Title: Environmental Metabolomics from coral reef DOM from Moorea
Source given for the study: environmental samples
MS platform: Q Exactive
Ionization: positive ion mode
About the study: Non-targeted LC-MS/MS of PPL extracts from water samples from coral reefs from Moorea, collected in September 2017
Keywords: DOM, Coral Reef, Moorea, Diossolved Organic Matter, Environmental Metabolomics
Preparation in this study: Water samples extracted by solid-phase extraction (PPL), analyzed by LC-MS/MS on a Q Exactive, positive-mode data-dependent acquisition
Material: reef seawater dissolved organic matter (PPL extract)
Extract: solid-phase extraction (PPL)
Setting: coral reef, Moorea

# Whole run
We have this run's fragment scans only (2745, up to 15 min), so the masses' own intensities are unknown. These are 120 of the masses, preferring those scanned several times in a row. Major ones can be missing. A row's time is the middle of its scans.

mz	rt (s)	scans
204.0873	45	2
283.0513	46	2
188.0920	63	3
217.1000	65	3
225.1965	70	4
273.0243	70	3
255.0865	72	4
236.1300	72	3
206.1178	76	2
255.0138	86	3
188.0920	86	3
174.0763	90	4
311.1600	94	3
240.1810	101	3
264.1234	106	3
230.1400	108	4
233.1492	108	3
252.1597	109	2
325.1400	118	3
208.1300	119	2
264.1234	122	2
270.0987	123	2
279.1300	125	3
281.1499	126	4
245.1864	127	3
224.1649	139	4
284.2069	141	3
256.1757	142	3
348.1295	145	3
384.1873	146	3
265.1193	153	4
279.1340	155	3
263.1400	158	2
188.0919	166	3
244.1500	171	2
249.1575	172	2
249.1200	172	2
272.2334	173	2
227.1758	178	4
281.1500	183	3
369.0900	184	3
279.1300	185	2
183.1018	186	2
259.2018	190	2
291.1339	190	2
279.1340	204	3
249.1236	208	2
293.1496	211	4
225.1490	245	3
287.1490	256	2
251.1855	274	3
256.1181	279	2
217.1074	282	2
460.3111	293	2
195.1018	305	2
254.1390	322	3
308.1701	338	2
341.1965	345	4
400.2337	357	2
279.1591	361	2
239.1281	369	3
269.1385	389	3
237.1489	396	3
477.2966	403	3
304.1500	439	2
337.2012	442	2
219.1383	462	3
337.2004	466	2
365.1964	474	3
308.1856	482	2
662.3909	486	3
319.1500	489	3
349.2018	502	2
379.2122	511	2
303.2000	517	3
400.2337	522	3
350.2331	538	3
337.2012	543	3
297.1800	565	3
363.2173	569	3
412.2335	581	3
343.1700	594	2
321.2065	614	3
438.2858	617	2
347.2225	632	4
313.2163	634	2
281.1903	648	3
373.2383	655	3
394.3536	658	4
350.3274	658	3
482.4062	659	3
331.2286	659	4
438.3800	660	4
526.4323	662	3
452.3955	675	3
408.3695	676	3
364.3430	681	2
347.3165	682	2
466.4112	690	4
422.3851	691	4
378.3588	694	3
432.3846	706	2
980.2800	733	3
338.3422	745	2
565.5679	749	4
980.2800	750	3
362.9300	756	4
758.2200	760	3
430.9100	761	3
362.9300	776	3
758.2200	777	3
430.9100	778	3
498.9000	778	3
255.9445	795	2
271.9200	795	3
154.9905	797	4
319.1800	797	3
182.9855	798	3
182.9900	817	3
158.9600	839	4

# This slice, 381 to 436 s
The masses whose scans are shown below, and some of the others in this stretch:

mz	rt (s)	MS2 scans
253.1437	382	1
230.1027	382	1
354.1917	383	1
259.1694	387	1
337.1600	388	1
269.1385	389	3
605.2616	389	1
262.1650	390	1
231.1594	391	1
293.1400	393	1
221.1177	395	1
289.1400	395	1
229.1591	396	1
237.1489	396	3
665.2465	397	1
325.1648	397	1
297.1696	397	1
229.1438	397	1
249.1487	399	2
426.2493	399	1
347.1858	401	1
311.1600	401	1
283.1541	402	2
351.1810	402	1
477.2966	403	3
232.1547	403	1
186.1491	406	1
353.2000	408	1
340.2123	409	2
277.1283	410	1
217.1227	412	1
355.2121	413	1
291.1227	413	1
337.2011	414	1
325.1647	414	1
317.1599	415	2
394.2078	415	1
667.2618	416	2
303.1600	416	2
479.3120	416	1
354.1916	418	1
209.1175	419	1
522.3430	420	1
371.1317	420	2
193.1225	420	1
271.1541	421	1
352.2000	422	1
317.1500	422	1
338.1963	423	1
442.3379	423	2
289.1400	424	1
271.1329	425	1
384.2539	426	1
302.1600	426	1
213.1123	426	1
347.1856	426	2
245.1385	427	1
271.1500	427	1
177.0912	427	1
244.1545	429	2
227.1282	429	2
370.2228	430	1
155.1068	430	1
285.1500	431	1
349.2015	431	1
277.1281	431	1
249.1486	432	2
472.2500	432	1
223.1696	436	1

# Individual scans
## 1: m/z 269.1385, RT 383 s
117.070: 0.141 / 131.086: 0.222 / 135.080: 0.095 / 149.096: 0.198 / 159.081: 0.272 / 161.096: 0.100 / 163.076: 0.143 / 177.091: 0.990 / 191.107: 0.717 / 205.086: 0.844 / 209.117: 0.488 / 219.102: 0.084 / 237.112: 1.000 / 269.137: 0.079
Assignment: Composition C14H21O5+; not identified further.
Peak assignments:
  269.137 C14H21O5+ (precursor)
  237.112 C13H17O4+ (loss of CH4O)
  219.102 C13H15O3+
  209.117 C12H17O3+ (loss of C2H4O2)
  205.086 C12H13O3+
  191.107 C12H15O2+ (loss of C2H6O3)
  177.091 C11H13O2+ (loss of C3H8O3)
  163.076 C10H11O2+ (loss of C4H10O3)
  161.096 C11H13O+ (loss of C3H8O4)
  159.081 C11H11O+
  149.096 C10H13O+ (loss of C4H8O4)
  135.080 C9H11O+ (loss of C5H10O4)
  117.070 C9H9+ (loss of C5H12O5)

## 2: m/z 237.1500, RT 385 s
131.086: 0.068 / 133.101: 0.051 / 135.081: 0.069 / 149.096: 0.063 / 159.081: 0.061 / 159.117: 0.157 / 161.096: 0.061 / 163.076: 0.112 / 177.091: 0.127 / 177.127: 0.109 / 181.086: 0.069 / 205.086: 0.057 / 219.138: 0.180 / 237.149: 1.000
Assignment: Precursor loses H2O to 219.138. By mass alone: 159.117 C12H15+, 149.096 C10H13O+, 135.081 C9H11O+, 133.101 C10H13+.

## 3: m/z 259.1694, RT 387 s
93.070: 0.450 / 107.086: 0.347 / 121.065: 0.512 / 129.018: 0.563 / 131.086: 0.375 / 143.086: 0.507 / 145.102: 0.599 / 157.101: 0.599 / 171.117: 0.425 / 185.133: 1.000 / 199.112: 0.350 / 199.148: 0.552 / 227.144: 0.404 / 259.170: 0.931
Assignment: Best ion formula, uncertain: C17H23O2+. This spectrum alone may not be enough to confirm it.
Peak assignments:
  259.170 C17H23O2+ (precursor)
  227.144 C16H19O+ (loss of CH4O)
  199.148 C15H19+ (loss of C2H4O2)
  199.112 C14H15O+ (loss of C3H8O)
  185.133 C14H17+ (loss of C3H6O2)
  171.117 C13H15+ (loss of C4H8O2)
  157.101 C12H13+ (loss of C5H10O2)
  143.086 C11H11+ (loss of C6H12O2)
  121.065 C8H9O+ (loss of C9H14O)
  107.086 C8H11+ (loss of C9H12O2)
  93.070 C7H9+ (loss of C10H14O2)

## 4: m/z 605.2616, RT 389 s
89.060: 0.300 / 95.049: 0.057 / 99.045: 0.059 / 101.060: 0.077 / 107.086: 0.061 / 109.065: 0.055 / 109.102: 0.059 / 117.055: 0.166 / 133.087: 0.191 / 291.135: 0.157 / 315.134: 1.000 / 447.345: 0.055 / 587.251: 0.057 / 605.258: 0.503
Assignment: By mass alone: 109.102 C8H13+, 109.065 C7H9O+, 107.086 C8H11+, 101.060 C5H9O2+, 99.045 C5H7O2+, 95.049 C6H7O+, 89.060 C4H9O2+.

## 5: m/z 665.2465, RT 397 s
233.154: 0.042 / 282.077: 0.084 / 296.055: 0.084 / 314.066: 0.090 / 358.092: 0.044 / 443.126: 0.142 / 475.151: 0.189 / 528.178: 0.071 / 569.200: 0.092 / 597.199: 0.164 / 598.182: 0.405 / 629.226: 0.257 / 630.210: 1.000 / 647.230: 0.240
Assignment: Formula candidates: C33H37N4O11+, score 0.22. Precursor loses H2O + NH3 to 630.210, 2 H2O to 629.226.

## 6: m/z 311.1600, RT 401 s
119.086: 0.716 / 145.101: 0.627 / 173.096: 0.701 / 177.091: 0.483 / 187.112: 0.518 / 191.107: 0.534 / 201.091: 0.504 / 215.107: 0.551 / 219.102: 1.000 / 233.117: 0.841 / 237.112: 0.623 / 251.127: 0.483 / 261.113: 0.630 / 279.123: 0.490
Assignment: Formula candidates: C15H23N2O5+, score 0.17. By mass alone: 119.086 C9H11+.

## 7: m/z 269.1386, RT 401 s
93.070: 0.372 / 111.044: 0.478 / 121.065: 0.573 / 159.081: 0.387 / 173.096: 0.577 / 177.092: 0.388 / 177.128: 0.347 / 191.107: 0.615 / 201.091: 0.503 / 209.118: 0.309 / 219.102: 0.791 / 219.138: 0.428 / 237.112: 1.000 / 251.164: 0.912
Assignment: Ion C14H21O5+, likely [M+H]+ of C14H20O5; structure open.
Peak assignments:
  237.112 C13H17O4+ (loss of CH4O)
  219.102 C13H15O3+
  209.118 C12H17O3+ (loss of C2H4O2)
  201.091 C13H13O2+
  191.107 C12H15O2+ (loss of C2H6O3)
  177.128 C12H17O+ (loss of C2H4O4)
  177.092 C11H13O2+ (loss of C3H8O3)
  173.096 C12H13O+
  159.081 C11H11O+
  121.065 C8H9O+ (loss of C6H12O4)
  111.044 C6H7O2+ (loss of C8H14O3)
  93.070 C7H9+ (loss of C7H12O5)

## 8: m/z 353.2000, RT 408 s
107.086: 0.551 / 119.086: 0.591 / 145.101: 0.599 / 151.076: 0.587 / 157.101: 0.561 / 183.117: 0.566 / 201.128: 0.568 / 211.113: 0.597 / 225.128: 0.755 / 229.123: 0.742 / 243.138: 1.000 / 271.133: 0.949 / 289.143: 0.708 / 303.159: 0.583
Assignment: Ion C15H30NO8+, likely [M+NH4]+ of C15H26O8; structure open. What was isolated is the M+1 isotope of that ion.

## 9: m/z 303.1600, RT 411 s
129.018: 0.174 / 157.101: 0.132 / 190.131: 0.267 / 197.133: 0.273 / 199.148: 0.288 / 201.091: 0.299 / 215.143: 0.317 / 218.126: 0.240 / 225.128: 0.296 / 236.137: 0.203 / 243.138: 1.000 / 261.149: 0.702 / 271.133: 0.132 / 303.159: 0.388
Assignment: Best ion formula, uncertain: C18H23O4+. This scan alone may not settle the call.
Peak assignments:
  303.159 C18H23O4+ (precursor)
  271.133 C17H19O3+ (loss of CH4O)
  261.149 C16H21O3+ (loss of C2H2O)
  243.138 C16H19O2+ (loss of C2H4O2)
  225.128 C16H17O+ (loss of C2H6O3)
  215.143 C15H19O+ (loss of C3H4O3)
  201.091 C13H13O2+ (loss of C5H10O2)
  199.148 C15H19+ (loss of C3H4O4)
  197.133 C15H17+ (loss of C3H6O4)
  157.101 C12H13+ (loss of C6H10O4)
  129.018 C5H5O4+ (loss of C13H18)

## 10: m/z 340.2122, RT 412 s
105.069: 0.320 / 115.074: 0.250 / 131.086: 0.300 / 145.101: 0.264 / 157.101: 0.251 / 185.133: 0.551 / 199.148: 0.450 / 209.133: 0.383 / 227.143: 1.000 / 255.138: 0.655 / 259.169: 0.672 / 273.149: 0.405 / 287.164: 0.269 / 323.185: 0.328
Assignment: Composition C18H30NO5+; not identified further.
Peak assignments:
  323.185 C18H27O5+ (loss of NH3)
  287.164 C18H23O3+ (loss of 2 H2O + NH3)
  273.149 C17H21O3+
  259.169 C17H23O2+
  255.138 C17H19O2+
  227.143 C16H19O+
  209.133 C16H17+
  199.148 C15H19+
  185.133 C14H17+
  157.101 C12H13+

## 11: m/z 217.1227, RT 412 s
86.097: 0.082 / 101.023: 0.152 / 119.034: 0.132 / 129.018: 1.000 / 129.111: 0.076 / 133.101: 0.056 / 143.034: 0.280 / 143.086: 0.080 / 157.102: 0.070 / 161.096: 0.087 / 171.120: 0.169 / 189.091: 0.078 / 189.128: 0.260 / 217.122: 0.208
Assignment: Best ion formula, uncertain: C14H17O2+. Some main peaks are unassigned, so the spectrum may be mixed.

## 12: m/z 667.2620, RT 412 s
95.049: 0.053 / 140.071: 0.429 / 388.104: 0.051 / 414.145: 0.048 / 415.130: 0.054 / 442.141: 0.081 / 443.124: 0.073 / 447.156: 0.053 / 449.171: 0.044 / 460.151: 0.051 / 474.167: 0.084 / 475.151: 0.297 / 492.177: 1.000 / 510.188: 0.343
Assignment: Formula candidates: C33H39N4O11+, score 0.39. By mass alone: 140.071 C7H10NO2+, 95.049 C6H7O+.

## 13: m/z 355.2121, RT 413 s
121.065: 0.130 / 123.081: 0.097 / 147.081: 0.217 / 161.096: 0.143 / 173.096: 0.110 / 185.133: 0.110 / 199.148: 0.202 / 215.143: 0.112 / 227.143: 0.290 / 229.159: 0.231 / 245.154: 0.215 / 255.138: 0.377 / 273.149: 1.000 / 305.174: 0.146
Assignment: Ion C19H31O6+, likely [M+H]+ of C19H30O6; structure open.
Peak assignments:
  305.174 C18H25O4+
  273.149 C17H21O3+
  255.138 C17H19O2+
  245.154 C16H21O2+
  229.159 C16H21O+
  227.143 C16H19O+
  185.133 C14H17+
  173.096 C12H13O+
  161.096 C11H13O+ (loss of C8H18O5)
  147.081 C10H11O+
  123.081 C8H11O+
  121.065 C8H9O+

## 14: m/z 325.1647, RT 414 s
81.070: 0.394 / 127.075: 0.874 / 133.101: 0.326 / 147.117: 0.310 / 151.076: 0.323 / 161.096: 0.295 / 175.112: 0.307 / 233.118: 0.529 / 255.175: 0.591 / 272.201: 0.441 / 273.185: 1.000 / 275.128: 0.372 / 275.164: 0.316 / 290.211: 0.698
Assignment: Composition C17H25O6+; not identified further. This scan alone may not settle the call.
Peak assignments:
  275.128 C16H19O4+
  233.118 C14H17O3+ (loss of C3H8O3)
  175.112 C12H15O+ (loss of C5H10O5)
  161.096 C11H13O+ (loss of C6H12O5)
  151.076 C9H11O2+ (loss of C8H14O4)
  147.117 C11H15+ (loss of C6H10O6)
  133.101 C10H13+ (loss of C7H12O6)
  127.075 C7H11O2+ (loss of C10H14O4)
  81.070 C6H9+

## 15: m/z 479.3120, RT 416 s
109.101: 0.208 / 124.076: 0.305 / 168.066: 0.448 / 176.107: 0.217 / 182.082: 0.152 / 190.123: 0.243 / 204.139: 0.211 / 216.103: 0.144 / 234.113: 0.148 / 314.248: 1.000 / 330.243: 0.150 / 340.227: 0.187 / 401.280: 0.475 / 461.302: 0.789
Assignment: Composition C26H43N2O6+; not identified further.
Peak assignments:
  461.302 C26H41N2O5+ (loss of H2O)
  401.280 C24H37N2O3+ (loss of C2H6O3)
  330.243 C21H32NO2+ (loss of C5H11NO4)
  314.248 C21H32NO+ (loss of C5H11NO5)
  234.113 C13H16NO3+
  216.103 C13H14NO2+
  204.139 C13H18NO+
  190.123 C12H16NO+
  182.082 C9H12NO3+
  176.107 C11H14NO+
  168.066 C8H10NO3+
  124.076 C7H10NO+
  109.101 C8H13+

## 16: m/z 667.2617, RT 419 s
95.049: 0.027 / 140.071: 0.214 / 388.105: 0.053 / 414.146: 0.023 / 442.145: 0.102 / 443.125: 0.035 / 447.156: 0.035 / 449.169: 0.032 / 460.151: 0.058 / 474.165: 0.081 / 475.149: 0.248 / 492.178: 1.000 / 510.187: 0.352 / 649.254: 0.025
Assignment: Formula candidates: C33H39N4O11+, score 0.27. By mass alone: 140.071 C7H10NO2+.

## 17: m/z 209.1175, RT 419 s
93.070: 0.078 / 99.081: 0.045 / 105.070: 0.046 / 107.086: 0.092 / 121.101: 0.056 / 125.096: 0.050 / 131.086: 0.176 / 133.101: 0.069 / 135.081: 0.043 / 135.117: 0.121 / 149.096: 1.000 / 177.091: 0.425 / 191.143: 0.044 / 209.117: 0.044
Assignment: Composition C12H17O3+; not identified further.
Peak assignments:
  209.117 C12H17O3+ (precursor)
  177.091 C11H13O2+ (loss of CH4O)
  149.096 C10H13O+ (loss of C2H4O2)
  135.117 C10H15+ (loss of C2H2O3)
  135.081 C9H11O+ (loss of C3H6O2)
  133.101 C10H13+ (loss of C2H4O3)
  125.096 C8H13O+ (loss of C4H4O2)
  121.101 C9H13+ (loss of C3H4O3)
  107.086 C8H11+ (loss of C4H6O3)
  105.070 C8H9+ (loss of C4H8O3)
  99.081 C6H11O+ (loss of C6H6O2)
  93.070 C7H9+ (loss of C5H8O3)

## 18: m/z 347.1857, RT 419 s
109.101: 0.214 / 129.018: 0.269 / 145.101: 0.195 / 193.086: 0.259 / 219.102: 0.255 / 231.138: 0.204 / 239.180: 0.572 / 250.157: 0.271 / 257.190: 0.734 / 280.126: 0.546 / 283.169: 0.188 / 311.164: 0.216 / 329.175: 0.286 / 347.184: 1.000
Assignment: Precursor loses H2O to 329.175, 2 H2O to 311.164, CH2O2 + H2O to 283.169. By mass alone: 129.018 C5H5O4+, 109.101 C8H13+.

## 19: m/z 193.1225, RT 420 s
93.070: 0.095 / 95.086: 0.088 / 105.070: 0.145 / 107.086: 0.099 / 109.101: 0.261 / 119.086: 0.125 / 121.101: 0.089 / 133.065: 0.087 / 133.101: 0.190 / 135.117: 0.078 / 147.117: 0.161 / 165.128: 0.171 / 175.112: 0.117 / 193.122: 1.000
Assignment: Composition C12H17O2+; not identified further.
Peak assignments:
  193.122 C12H17O2+ (precursor)
  175.112 C12H15O+ (loss of H2O)
  165.128 C11H17O+ (loss of CO)
  147.117 C11H15+ (loss of CH2O2)
  135.117 C10H15+ (loss of C2H2O2)
  133.101 C10H13+ (loss of C2H4O2)
  133.065 C9H9O+ (loss of C3H8O)
  121.101 C9H13+ (loss of C3H4O2)
  119.086 C9H11+ (loss of C3H6O2)
  109.101 C8H13+ (loss of C4H4O2)
  107.086 C8H11+ (loss of C4H6O2)
  105.070 C8H9+ (loss of C4H8O2)
  95.086 C7H11+ (loss of C5H6O2)
  93.070 C7H9+ (loss of C5H8O2)

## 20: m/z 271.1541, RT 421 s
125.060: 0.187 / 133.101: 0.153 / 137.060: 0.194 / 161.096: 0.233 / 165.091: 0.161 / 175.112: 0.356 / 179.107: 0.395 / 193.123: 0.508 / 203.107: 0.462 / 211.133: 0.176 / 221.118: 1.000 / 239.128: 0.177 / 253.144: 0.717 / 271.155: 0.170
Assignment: Composition C14H23O5+; not identified further.
Peak assignments:
  271.155 C14H23O5+ (precursor)
  253.144 C14H21O4+ (loss of H2O)
  239.128 C13H19O4+ (loss of CH4O)
  221.118 C13H17O3+
  211.133 C12H19O3+ (loss of C2H4O2)
  203.107 C13H15O2+
  193.123 C12H17O2+ (loss of C2H6O3)
  179.107 C11H15O2+ (loss of C3H8O3)
  175.112 C12H15O+
  165.091 C10H13O2+ (loss of C4H10O3)
  161.096 C11H13O+
  137.060 C8H9O2+ (loss of C6H14O3)
  133.101 C10H13+ (loss of C4H10O5)
  125.060 C7H9O2+ (loss of C7H14O3)

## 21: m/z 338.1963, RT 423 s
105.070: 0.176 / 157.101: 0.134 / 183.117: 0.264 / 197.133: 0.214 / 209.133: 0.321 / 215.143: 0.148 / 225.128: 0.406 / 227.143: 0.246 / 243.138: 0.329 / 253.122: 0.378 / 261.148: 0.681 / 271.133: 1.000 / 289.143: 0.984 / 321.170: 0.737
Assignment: Ion C18H28NO5+, likely [M+NH4]+ of C18H24O5; structure open.
Peak assignments:
  321.170 C18H25O5+ (loss of NH3)
  289.143 C17H21O4+
  271.133 C17H19O3+
  261.148 C16H21O3+ (loss of C2H7NO2)
  253.122 C17H17O2+
  243.138 C16H19O2+
  227.143 C16H19O+
  225.128 C16H17O+
  215.143 C15H19O+ (loss of C3H9NO4)
  209.133 C16H17+
  197.133 C15H17+
  183.117 C14H15+
  157.101 C12H13+ (loss of C6H15NO5)
  105.070 C8H9+

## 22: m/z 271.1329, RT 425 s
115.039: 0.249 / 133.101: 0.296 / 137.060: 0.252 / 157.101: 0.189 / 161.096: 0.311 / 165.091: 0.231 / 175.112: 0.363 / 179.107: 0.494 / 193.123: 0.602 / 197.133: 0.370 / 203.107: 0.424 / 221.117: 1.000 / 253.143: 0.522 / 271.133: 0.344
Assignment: Composition C17H19O3+; not identified further.
Peak assignments:
  271.133 C17H19O3+ (precursor)
  221.117 C13H17O3+ (loss of C4H2)
  203.107 C13H15O2+ (loss of C4H4O)
  197.133 C15H17+ (loss of C2H2O3)
  179.107 C11H15O2+ (loss of C6H4O)
  175.112 C12H15O+ (loss of C5H4O2)
  165.091 C10H13O2+ (loss of C7H6O)
  161.096 C11H13O+ (loss of C6H6O2)
  157.101 C12H13+ (loss of C5H6O3)
  137.060 C8H9O2+ (loss of C9H10O)
  133.101 C10H13+ (loss of C7H6O3)
  115.039 C5H7O3+ (loss of C12H12)

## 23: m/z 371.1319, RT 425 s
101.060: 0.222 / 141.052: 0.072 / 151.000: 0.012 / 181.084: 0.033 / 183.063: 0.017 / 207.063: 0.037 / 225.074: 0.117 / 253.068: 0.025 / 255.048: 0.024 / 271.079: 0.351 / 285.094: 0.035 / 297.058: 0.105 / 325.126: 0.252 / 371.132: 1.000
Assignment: Ion C15H24NaO9+, likely [M+Na]+ of C15H24O9; structure open. Class: Carboxylic acids and derivatives.
Peak assignments:
  371.132 C15H24NaO9+ (precursor)
  325.126 C14H22NaO7+ (loss of CH2O2)
  297.058 C11H14NaO8+ (loss of C4H10O)
  285.094 C11H18NaO7+ (loss of C4H6O2)
  271.079 C10H16NaO7+ (loss of C5H8O2)
  255.048 C9H12NaO7+ (loss of C6H12O2)
  253.068 C10H14NaO6+ (loss of C5H10O3)
  225.074 C9H14NaO5+ (loss of C6H10O4)
  207.063 C9H12NaO4+ (loss of C6H12O5)
  183.063 C7H12NaO4+ (loss of C8H12O5)
  181.084 C8H14NaO3+ (loss of C7H10O6)
  141.052 C5H10NaO3+
  101.060 C5H9O2+

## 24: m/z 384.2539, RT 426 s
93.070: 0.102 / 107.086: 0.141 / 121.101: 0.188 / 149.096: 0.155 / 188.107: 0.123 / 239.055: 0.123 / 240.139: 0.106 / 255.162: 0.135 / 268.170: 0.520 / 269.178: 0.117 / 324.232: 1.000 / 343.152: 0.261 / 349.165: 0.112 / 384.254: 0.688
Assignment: Composition C24H34NO3+; not identified further.
Peak assignments:
  384.254 C24H34NO3+ (precursor)
  324.232 C22H30NO+ (loss of C2H4O2)
  269.178 C18H23NO+•
  268.170 C18H22NO+ (loss of C6H12O2)
  255.162 C17H21NO+•
  240.139 C16H18NO+ (loss of C8H16O2)
  188.107 C12H14NO+ (loss of C12H20O2)
  149.096 C10H13O+
  121.101 C9H13+
  107.086 C8H11+
  93.070 C7H9+

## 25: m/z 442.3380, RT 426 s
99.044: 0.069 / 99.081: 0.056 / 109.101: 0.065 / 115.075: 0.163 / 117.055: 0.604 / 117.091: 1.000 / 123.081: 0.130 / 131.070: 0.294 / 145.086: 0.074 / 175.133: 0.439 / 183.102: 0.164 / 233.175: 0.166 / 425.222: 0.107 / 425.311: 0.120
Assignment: [M+NH4]+ of C21H44O8; a weak lead is PPG (7), CC(O)COC(C)COC(C)COC(C)COC(C)COC(C)COC(C)CO or something close to it. Class: Organooxygen compounds.
Ranked candidates for C21H44O8 [M+NH4]+:
  PPG (7), CC(O)COC(C)COC(C)COC(C)COC(C)COC(C)COC(C)CO, p=39%
  OCCCOCCCOCCCOCCCOCCCOCCCOCCCO, p=16%
  none of these, p=45%
Peak assignments:
  425.311 C21H45O8+ (loss of NH3)
  233.175 C12H25O4+
  183.102 C10H15O3+
  175.133 C9H19O3+
  131.070 C6H11O3+
  123.081 C8H11O+
  117.091 C6H13O2+
  117.055 C5H9O3+
  115.075 C6H11O2+
  109.101 C8H13+
  99.081 C6H11O+
  99.044 C5H7O2+

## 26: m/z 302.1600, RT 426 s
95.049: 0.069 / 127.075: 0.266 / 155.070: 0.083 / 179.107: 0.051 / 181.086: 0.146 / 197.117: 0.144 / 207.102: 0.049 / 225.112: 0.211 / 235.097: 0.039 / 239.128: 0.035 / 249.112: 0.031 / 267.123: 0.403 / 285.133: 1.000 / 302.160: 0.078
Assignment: Ion C14H24NO6+, likely [M+NH4]+ of C14H20O6; structure open.
Peak assignments:
  302.160 C14H24NO6+ (precursor)
  285.133 C14H21O6+ (loss of NH3)
  267.123 C14H19O5+ (loss of H2O + NH3)
  225.112 C12H17O4+ (loss of C2H7NO2)
  207.102 C12H15O3+
  197.117 C11H17O3+ (loss of C3H7NO3)
  181.086 C10H13O3+ (loss of C4H11NO3)
  179.107 C11H15O2+ (loss of C3H9NO4)
  155.070 C8H11O3+ (loss of C6H13NO3)
  127.075 C7H11O2+ (loss of C7H13NO4)
  95.049 C6H7O+

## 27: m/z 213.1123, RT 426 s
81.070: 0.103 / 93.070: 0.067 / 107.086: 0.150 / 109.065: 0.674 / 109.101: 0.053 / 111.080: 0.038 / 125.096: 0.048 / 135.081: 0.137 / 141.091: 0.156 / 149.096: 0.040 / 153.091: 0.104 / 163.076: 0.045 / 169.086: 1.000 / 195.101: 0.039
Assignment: Composition C11H17O4+; not identified further.
Peak assignments:
  169.086 C9H13O3+ (loss of C2H4O)
  163.076 C10H11O2+
  153.091 C9H13O2+ (loss of C2H4O2)
  149.096 C10H13O+ (loss of CH2O2 + H2O)
  141.091 C8H13O2+ (loss of C3H4O2)
  135.081 C9H11O+ (loss of C2H6O3)
  125.096 C8H13O+ (loss of C3H4O3)
  109.101 C8H13+ (loss of C3H4O4)
  109.065 C7H9O+ (loss of C4H8O3)
  107.086 C8H11+ (loss of C3H6O4)
  93.070 C7H9+ (loss of C4H8O4)
  81.070 C6H9+ (loss of C5H8O4)

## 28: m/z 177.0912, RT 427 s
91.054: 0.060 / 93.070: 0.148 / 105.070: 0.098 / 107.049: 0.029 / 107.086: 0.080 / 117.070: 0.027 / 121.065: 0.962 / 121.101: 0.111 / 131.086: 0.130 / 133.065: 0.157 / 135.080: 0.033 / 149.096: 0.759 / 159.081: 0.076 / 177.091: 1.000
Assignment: Composition C11H13O2+; not identified further.
Peak assignments:
  177.091 C11H13O2+ (precursor)
  159.081 C11H11O+ (loss of H2O)
  149.096 C10H13O+ (loss of CO)
  133.065 C9H9O+ (loss of C2H4O)
  121.101 C9H13+ (loss of C2O2)
  121.065 C8H9O+ (loss of C3H4O)
  107.086 C8H11+ (loss of C3H2O2)
  105.070 C8H9+ (loss of C3H4O2)
  93.070 C7H9+ (loss of C4H4O2)
  91.054 C7H7+ (loss of C4H6O2)

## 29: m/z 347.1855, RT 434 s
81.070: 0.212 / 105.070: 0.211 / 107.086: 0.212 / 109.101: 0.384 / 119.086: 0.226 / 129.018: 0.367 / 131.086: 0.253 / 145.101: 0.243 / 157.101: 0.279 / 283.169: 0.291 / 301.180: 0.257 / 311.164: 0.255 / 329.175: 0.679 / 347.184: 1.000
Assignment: Composition C20H27O5+; not identified further.
Peak assignments:
  347.184 C20H27O5+ (precursor)
  329.175 C20H25O4+ (loss of H2O)
  311.164 C20H23O3+ (loss of 2 H2O)
  301.180 C19H25O3+ (loss of CH2O2)
  283.169 C19H23O2+ (loss of CH2O2 + H2O)
  157.101 C12H13+ (loss of C8H14O5)
  129.018 C5H5O4+
  119.086 C9H11+
  109.101 C8H13+
  107.086 C8H11+
  105.070 C8H9+
  81.070 C6H9+

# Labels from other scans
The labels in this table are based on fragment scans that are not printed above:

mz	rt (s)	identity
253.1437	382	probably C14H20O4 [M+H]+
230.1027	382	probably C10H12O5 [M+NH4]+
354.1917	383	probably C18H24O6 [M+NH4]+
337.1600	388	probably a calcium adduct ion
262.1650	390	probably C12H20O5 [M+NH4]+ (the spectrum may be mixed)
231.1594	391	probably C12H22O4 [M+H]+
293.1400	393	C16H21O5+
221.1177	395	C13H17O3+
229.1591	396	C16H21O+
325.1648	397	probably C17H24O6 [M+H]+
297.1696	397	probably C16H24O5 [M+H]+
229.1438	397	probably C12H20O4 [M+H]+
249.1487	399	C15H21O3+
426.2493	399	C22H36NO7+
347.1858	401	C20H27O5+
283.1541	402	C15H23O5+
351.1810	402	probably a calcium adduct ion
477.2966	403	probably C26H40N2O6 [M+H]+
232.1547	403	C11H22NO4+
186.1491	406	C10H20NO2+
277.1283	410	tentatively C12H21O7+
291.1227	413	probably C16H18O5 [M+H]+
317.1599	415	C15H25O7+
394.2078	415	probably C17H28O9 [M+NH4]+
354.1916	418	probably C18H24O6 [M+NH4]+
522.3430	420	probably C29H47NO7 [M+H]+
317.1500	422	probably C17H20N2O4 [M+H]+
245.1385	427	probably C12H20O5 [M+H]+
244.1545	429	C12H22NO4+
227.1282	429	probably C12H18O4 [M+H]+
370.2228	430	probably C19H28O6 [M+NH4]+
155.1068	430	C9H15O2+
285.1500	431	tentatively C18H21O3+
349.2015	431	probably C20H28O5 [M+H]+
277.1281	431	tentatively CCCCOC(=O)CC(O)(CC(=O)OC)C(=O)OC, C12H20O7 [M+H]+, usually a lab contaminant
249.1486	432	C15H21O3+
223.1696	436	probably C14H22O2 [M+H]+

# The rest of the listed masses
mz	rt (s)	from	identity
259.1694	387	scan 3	tentatively C17H23O2+
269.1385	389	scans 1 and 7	probably C14H20O5 [M+H]+
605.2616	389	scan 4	not assigned
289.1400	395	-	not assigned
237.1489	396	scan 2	not assigned
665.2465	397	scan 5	not assigned
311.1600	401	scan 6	not assigned
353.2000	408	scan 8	perhaps an isotope peak of C15H30NO8+
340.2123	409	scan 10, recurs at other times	C18H30NO5+ (perhaps background, or a peak's tail)
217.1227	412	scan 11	tentatively C14H17O2+ (the spectrum may be mixed)
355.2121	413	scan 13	probably C19H30O6 [M+H]+
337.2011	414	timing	probably [M+H-H2O]+ of the molecule that gives 355.2121 (C19H30O6)
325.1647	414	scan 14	probably C17H25O6+
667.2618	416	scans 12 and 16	not assigned
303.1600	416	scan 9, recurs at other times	tentatively C18H23O4+ (perhaps background, or a peak's tail)
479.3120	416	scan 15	C26H43N2O6+
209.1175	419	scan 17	C12H17O3+
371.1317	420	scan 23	probably C15H24O9 [M+Na]+
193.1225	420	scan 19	C12H17O2+
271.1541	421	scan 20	C14H23O5+
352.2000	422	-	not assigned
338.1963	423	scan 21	probably C18H24O5 [M+NH4]+
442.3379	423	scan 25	tentatively PPG (7) or an isomer, C21H44O8 [M+NH4]+, usually a lab contaminant
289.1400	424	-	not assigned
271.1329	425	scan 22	C17H19O3+
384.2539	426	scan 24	C24H34NO3+
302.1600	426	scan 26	probably C14H20O6 [M+NH4]+
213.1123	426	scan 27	C11H17O4+
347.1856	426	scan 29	C20H27O5+
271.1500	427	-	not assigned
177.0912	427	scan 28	C11H13O2+
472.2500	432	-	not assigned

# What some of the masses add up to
- At 413 s, 2 masses probably come from one molecule, C19H30O6: 355.2121 [M+H]+ and 337.2011 [M+H-H2O]+.